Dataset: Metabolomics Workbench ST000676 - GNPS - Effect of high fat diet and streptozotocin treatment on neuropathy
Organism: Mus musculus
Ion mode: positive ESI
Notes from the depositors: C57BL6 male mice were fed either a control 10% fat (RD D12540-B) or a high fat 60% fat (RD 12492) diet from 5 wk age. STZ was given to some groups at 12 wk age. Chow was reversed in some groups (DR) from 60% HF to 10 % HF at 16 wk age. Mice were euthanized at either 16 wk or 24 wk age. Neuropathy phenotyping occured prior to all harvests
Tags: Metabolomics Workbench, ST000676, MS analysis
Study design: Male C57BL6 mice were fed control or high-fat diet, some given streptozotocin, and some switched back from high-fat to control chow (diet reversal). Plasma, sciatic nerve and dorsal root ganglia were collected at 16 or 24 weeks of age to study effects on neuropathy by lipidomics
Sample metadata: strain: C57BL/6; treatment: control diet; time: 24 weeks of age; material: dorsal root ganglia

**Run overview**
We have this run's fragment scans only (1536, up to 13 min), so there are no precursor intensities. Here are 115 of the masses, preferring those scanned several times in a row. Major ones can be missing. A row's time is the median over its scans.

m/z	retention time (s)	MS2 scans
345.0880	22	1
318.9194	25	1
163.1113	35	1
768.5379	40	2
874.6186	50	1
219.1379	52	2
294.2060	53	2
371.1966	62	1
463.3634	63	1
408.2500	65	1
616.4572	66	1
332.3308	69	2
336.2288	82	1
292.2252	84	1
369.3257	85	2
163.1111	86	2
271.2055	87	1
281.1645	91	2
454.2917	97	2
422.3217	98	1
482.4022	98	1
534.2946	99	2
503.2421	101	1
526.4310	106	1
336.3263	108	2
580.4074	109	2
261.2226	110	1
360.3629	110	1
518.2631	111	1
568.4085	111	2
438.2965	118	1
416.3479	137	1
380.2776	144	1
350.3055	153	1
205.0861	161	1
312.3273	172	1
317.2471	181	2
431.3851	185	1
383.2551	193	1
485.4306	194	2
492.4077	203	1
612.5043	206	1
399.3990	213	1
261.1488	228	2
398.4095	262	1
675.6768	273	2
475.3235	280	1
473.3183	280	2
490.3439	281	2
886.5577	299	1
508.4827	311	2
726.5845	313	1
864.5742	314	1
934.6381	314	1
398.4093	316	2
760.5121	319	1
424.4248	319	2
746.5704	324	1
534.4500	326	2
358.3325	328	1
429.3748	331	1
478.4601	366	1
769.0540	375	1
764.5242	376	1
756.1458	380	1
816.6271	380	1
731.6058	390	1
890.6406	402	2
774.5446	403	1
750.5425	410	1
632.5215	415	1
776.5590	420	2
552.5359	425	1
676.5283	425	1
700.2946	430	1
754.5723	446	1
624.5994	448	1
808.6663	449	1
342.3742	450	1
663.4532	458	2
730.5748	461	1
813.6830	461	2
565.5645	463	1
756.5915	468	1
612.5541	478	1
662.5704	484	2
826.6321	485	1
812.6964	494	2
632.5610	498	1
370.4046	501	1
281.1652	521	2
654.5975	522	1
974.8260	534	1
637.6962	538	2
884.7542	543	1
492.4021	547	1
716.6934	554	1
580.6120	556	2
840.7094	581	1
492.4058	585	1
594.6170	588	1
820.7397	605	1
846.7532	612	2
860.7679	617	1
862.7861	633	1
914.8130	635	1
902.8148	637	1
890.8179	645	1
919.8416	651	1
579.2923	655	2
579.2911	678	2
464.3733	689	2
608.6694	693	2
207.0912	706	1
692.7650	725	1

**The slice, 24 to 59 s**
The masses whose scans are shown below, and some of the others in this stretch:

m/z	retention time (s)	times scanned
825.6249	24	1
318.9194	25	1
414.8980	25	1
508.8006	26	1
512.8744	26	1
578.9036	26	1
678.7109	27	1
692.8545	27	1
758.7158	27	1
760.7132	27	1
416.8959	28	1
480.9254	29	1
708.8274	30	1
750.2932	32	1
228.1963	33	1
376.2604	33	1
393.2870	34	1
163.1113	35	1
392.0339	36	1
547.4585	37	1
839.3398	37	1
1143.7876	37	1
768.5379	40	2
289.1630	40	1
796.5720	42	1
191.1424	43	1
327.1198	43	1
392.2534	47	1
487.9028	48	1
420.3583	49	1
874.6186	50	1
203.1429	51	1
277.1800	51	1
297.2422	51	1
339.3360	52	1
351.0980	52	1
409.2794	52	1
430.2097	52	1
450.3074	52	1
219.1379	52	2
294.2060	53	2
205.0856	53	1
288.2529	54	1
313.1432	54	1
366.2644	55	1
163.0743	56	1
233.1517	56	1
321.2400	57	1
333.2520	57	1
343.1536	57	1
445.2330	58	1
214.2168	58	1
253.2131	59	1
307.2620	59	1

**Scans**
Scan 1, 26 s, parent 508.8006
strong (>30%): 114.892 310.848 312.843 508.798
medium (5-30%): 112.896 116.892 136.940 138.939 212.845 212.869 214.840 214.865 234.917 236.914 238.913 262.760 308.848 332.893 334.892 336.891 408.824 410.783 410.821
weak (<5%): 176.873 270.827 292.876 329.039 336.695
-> Likely inorganic or metal-containing ion. Estimated probability 0.80.

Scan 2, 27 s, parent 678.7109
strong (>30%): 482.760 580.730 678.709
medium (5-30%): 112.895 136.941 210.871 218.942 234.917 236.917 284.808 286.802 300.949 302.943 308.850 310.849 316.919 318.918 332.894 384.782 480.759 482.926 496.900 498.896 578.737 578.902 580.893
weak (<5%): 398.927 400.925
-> Likely inorganic or metal-containing ion. Estimated probability 0.80.

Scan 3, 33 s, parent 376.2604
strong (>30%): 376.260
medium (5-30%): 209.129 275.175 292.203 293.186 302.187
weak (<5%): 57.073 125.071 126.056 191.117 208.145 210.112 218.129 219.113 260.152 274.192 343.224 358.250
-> Tentatively CC(C)(C)C(=O)Nc1cc(NC(=O)C(C)(C)C)cc(NC(=O)C(C)(C)C)c1 (C21H33N3O3, [M+H]+). Estimated probability 0.70. Likely class: Benzene and substituted derivatives.
Assigned peaks:
125.071: C6H9N2O+
126.056: C6H8NO2+
191.117: C11H15N2O+ (C10H19NO2 lost)
208.145: C11H18N3O+ (C10H16O2 lost)
209.129: C11H17N2O2+ (C10H17NO lost)
210.112: C11H16NO3+ (C10H18N2 lost)
218.129: C12H16N3O+ (C9H18O2 lost)
219.113: C12H15N2O2+ (C9H19NO lost)
275.175: C16H23N2O2+ (C5H11NO lost)
292.203: C16H26N3O2+ (C5H8O lost)
293.186: C16H25N2O3+ (C5H9N lost)
302.187: C17H24N3O2+ (C4H10O lost)
358.250: C21H32N3O2+ (H2O lost)
376.260: C21H34N3O3+ (precursor)
Ranked candidates for C21H33N3O3 [M+H]+:
CC(C)(C)C(=O)Nc1cc(NC(=O)C(C)(C)C)cc(NC(=O)C(C)(C)C)c1 (0.70)
other (0.30)

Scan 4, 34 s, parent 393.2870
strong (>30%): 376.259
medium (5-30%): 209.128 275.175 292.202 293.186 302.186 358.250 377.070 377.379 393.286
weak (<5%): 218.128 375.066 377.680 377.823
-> Appears at about the same time as scan 3, and together they fit one molecule, C21H33N3O3, as [M+H]+ there and [M+NH4]+ here. Tentatively CC(C)(C)C(=O)Nc1cc(NC(=O)C(C)(C)C)cc(NC(=O)C(C)(C)C)c1 (C21H33N3O3, [M+NH4]+). Estimated probability 0.63. Likely class: Benzene and substituted derivatives.
Assigned peaks:
209.128: C11H17N2O2+ (C10H20N2O lost)
275.175: C16H23N2O2+ (C5H14N2O lost)
292.202: C16H26N3O2+ (C5H11NO lost)
293.186: C16H25N2O3+ (C5H12N2 lost)
358.250: C21H32N3O2+ (H2O + NH3 lost)
376.259: C21H34N3O3+ (NH3 lost)
393.286: C21H37N4O3+ (precursor)
Ranked candidates for C21H33N3O3 [M+NH4]+:
CC(C)(C)C(=O)Nc1cc(NC(=O)C(C)(C)C)cc(NC(=O)C(C)(C)C)c1 (0.63)
N-[3,5-bis(2-methylbutanoylamino)phenyl]-2-methylbutanamide, CCC(C)C(=O)Nc1cc(NC(=O)C(C)CC)cc(NC(=O)C(C)CC)c1 (0.05)
other (0.32)

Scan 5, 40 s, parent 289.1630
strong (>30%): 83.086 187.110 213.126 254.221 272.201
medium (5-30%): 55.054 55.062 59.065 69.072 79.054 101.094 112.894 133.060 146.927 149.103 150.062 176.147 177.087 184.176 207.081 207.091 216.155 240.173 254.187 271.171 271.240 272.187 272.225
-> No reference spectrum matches. No formula scored well. Low-mass fragments fit 83.086 C6H11+, 79.054 C6H7+, 55.054 C4H7+.

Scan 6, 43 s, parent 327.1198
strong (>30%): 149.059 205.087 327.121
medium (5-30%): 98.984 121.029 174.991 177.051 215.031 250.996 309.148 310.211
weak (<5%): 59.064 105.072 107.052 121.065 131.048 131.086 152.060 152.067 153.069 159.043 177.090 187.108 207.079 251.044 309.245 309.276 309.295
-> Tentative composition C17H20NaO5+. Estimated probability 0.54.
Assigned peaks:
121.029: C7H5O2+
149.059: C9H9O2+ (C8H11NaO3 lost)
159.043: C10H7O2+ (C7H13NaO3 lost)
177.090: C11H13O2+ (C6H7NaO3 lost)
205.087: C12H13O3+ (C5H7NaO2 lost)
215.031: C10H8NaO4+ (C7H12O lost)
327.121: C17H20NaO5+ (precursor)

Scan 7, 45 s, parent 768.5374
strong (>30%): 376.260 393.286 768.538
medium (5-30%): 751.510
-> C42H70N7O6+; most likely C21H33N3O3 as [2M+NH4]+. No structure assigned. This ion alone may not settle the call. Estimated probability 0.71.
Assigned peaks:
376.260: C21H34N3O3+
393.286: C21H37N4O3+
751.510: C42H67N6O6+ (NH3 lost)
768.538: C42H70N7O6+ (precursor)

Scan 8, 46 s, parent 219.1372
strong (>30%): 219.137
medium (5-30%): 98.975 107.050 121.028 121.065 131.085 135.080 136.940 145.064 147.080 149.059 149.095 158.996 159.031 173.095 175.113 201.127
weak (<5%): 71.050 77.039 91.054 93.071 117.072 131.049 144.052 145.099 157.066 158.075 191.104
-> C14H19O2+; most likely C14H18O2 as [M+H]+. No structure assigned. Estimated probability 0.88.
Assigned peaks:
71.050: C4H7O+ (C10H12O lost)
77.039: C6H5+ (C8H14O2 lost)
91.054: C7H7+ (C7H12O2 lost)
107.050: C7H7O+ (C7H12O lost)
121.028: C7H5O2+ (C7H14 lost)
121.065: C8H9O+ (C6H10O lost)
131.049: C9H7O+ (C5H12O lost)
131.085: C10H11+ (C4H8O2 lost)
135.080: C9H11O+ (C5H8O lost)
145.064: C10H9O+ (C4H10O lost)
147.080: C10H11O+ (C4H8O lost)
149.059: C9H9O2+ (C5H10 lost)
149.095: C10H13O+ (C4H6O lost)
173.095: C12H13O+ (C2H6O lost)
175.113: C12H15O+ (C2H4O lost)
201.127: C14H17O+ (H2O lost)
219.137: C14H19O2+ (precursor)

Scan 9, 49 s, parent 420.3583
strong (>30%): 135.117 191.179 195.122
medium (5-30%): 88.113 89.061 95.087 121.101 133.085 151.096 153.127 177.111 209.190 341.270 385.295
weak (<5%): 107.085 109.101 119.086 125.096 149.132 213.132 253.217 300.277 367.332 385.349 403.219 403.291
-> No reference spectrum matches. No formula scored well. Low-mass fragments fit 135.117 C10H15+, 121.101 C9H13+, 95.087 C7H11+, 89.061 C4H9O2+, 88.113 C5H14N+.

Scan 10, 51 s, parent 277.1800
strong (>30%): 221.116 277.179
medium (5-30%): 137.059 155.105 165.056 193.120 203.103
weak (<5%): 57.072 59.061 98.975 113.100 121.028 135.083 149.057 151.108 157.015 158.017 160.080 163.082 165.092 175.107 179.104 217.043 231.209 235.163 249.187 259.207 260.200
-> Tentative composition C17H25O3+. This scan alone may not settle the call. Estimated probability 0.84.
Assigned peaks:
121.028: C7H5O2+ (C10H20O lost)
137.059: C8H9O2+ (C9H16O lost)
221.116: C13H17O3+ (C4H8 lost)
277.179: C17H25O3+ (precursor)

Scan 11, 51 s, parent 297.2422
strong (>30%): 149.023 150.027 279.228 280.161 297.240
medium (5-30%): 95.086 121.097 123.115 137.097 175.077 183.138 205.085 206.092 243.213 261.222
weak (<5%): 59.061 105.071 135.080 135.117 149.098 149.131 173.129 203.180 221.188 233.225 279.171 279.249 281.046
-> Tentative composition C18H33O3+. This ion alone may not settle the call.

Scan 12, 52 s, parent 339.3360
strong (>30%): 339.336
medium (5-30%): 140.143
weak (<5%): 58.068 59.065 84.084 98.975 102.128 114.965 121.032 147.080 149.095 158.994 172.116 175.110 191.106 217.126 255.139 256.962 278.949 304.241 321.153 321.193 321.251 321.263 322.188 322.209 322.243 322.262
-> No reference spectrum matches. No formula scored well. Low-mass fragments fit 140.143 C9H18N+, 102.128 C6H16N+.

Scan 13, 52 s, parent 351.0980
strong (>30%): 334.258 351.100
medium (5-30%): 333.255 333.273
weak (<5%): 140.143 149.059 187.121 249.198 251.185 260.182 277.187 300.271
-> Tentative composition C19H20KO4+. This ion alone may not settle the call.

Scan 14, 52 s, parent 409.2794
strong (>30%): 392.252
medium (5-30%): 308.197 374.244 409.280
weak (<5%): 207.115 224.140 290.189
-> Tentative composition C21H37N4O4+. Estimated probability 0.89.
Assigned peaks:
224.140: C11H18N3O2+ (C10H19NO2 lost)
308.197: C16H26N3O3+ (C5H11NO lost)
374.244: C21H32N3O3+ (H2O + NH3 lost)
392.252: C21H34N3O4+ (NH3 lost)
409.280: C21H37N4O4+ (precursor)
Ranked candidates for C21H33N3O4 [M+NH4]+:
CC(C)(C)C(=O)Nc1cc(NC(=O)C(C)(C)C)c(O)c(NC(=O)C(C)(C)C)c1 (in silico) (0.17)
other (0.83)

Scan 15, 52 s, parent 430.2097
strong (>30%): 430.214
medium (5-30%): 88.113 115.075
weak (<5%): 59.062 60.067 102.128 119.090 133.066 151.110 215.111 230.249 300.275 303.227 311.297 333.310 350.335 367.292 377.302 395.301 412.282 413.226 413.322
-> Tentative composition C21H33KN3O4+. This ion alone may not settle the call. Estimated probability 0.85.
Assigned peaks:
88.113: C5H14N+
102.128: C6H16N+
115.075: C6H11O2+
133.066: C9H9O+
303.227: C15H31N2O4+ (C6H2KN lost)
430.214: C21H33KN3O4+ (precursor)

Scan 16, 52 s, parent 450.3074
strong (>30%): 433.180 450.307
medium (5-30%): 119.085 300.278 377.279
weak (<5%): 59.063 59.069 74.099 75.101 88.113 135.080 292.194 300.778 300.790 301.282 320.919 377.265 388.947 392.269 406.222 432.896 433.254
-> Tentative composition C23H40N5O4+. This ion alone may not settle the call.

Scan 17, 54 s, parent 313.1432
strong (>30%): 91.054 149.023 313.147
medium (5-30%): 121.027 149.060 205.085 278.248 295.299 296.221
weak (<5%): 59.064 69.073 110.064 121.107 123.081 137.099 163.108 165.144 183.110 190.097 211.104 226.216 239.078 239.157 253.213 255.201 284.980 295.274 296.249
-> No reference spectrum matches. Ranked ion formulas (unconfirmed): C19H21O4+, score 0.86. The first would be C19H20O4 as [M+H]+. Assuming C19H21O4+: fragment formulas: 205.085 C12H13O3+, 149.060 C9H9O2+, 149.023 C8H5O3+, 121.027 C7H5O2+, 91.054 C7H7+.

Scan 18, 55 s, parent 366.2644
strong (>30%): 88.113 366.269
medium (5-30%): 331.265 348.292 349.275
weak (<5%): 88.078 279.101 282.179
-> Tentative composition C21H36NO4+. This scan alone may not settle the call. Estimated probability 0.83.
Assigned peaks:
88.113: C5H14N+

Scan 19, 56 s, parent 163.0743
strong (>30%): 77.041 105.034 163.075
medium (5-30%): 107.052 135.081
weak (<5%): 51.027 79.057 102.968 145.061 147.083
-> The ion is C10H11O2+. This scan alone may not settle the call.

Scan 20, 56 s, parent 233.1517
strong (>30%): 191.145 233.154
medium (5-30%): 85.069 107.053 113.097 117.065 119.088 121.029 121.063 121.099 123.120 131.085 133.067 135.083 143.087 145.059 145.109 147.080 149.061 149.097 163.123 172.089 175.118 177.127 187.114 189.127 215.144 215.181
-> The ion is C15H21O2+. This scan alone may not settle the call.

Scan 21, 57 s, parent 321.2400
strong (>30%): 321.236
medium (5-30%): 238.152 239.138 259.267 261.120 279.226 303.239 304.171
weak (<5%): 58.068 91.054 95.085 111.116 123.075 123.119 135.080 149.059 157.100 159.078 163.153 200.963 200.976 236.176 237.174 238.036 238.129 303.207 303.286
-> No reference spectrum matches. No formula scored well. Low-mass fragments fit 111.116 C8H15+, 91.054 C7H7+. Commonly read as 91.054 (benzyl or tropylium), though other structures fit.

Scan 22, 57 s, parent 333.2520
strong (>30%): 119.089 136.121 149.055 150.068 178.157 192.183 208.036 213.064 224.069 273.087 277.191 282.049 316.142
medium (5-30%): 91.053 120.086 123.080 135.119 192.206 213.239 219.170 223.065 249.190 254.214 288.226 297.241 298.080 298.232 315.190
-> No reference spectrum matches. No formula scored well. Neutral losses: C4H8 to 277.191.

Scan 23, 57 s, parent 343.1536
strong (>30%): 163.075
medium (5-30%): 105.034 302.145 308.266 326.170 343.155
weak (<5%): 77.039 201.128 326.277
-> Tentatively Di(propylene glycol) dibenzoate, CC(COCC(C)OC(=O)c1ccccc1)OC(=O)c1ccccc1 (C20H22O5, [M+H]+). Estimated probability 0.68. Likely class: Benzene and substituted derivatives.
Assigned peaks:
105.034: C7H5O+
163.075: C10H11O2+ (C10H12O3 lost)
343.155: C20H23O5+ (precursor)
Ranked candidates for C20H22O5 [M+H]+:
Di(propylene glycol) dibenzoate, CC(COCC(C)OC(=O)c1ccccc1)OC(=O)c1ccccc1 (0.68)
2-(2-benzoyloxypropoxy)propyl benzoate, CC(COC(=O)c1ccccc1)OCC(C)OC(=O)c1ccccc1 (0.09)
3-(3-benzoyloxypropoxy)propyl benzoate, O=C(OCCCOCCCOC(=O)c1ccccc1)c1ccccc1 (0.08)
2-(1-benzoyloxypropan-2-yloxy)propyl benzoate, CC(COC(=O)c1ccccc1)OC(C)COC(=O)c1ccccc1 (0.08)
other (0.07)

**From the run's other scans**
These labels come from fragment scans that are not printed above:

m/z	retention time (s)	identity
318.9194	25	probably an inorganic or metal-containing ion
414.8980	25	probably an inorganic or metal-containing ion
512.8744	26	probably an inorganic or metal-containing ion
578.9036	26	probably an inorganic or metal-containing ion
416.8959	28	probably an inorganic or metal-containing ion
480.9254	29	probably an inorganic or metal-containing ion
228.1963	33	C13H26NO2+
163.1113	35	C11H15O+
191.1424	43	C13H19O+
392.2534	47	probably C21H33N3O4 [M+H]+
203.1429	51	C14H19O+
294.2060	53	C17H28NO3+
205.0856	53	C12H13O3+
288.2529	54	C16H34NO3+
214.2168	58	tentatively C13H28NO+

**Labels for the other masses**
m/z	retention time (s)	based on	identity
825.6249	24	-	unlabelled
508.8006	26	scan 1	probably an inorganic or metal-containing ion
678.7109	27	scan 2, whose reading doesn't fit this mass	unlabelled
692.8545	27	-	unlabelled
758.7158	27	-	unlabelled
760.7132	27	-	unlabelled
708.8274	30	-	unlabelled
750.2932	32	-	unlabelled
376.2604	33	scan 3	tentatively CC(C)(C)C(=O)Nc1cc(NC(=O)C(C)(C)C)cc(NC(=O)C(C)(C)C)c1, C21H33N3O3 [M+H]+, usually a lab contaminant
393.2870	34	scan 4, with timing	probably [M+NH4]+ of the molecule that gives 376.2604 (C21H33N3O3), usually a lab contaminant
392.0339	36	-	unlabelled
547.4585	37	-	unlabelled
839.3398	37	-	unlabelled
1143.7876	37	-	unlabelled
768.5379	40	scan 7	probably C21H33N3O3 [2M+NH4]+
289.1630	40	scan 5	unlabelled
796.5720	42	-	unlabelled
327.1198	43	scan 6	tentatively C17H20NaO5+
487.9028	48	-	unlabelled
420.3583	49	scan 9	unlabelled
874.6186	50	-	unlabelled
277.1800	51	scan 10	tentatively C17H25O3+
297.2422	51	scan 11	tentatively C18H33O3+
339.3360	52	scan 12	unlabelled
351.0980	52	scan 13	tentatively C19H20KO4+
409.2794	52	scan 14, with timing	probably [M+NH4]+ of the molecule that gives 392.2534 (C21H33N3O4)
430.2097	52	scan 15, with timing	probably [M+K]+ of the molecule that gives 392.2534 (C21H33N3O4)
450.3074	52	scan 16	tentatively C23H40N5O4+
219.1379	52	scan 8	probably C14H18O2 [M+H]+
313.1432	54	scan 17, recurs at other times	unlabelled (perhaps background, or a peak's tail)
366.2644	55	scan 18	tentatively C21H36NO4+
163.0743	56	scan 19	probably C10H11O2+
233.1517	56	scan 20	probably C15H21O2+
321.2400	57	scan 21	unlabelled
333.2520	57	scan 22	unlabelled
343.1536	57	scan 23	tentatively Di(propylene glycol) dibenzoate, C20H22O5 [M+H]+, usually a lab contaminant
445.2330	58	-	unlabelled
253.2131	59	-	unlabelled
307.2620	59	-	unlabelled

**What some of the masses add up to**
- At 33 s, 2 masses probably come from one molecule, tentatively CC(C)(C)C(=O)Nc1cc(NC(=O)C(C)(C)C)cc(NC(=O)C(C)(C)C)c1 (C21H33N3O3), usually a lab contaminant: 376.2604 [M+H]+ and 393.2870 [M+NH4]+.
- At 47 s, 3 masses probably come from one molecule, C21H33N3O4: 392.2534 [M+H]+, 409.2794 [M+NH4]+ and 430.2097 [M+K]+.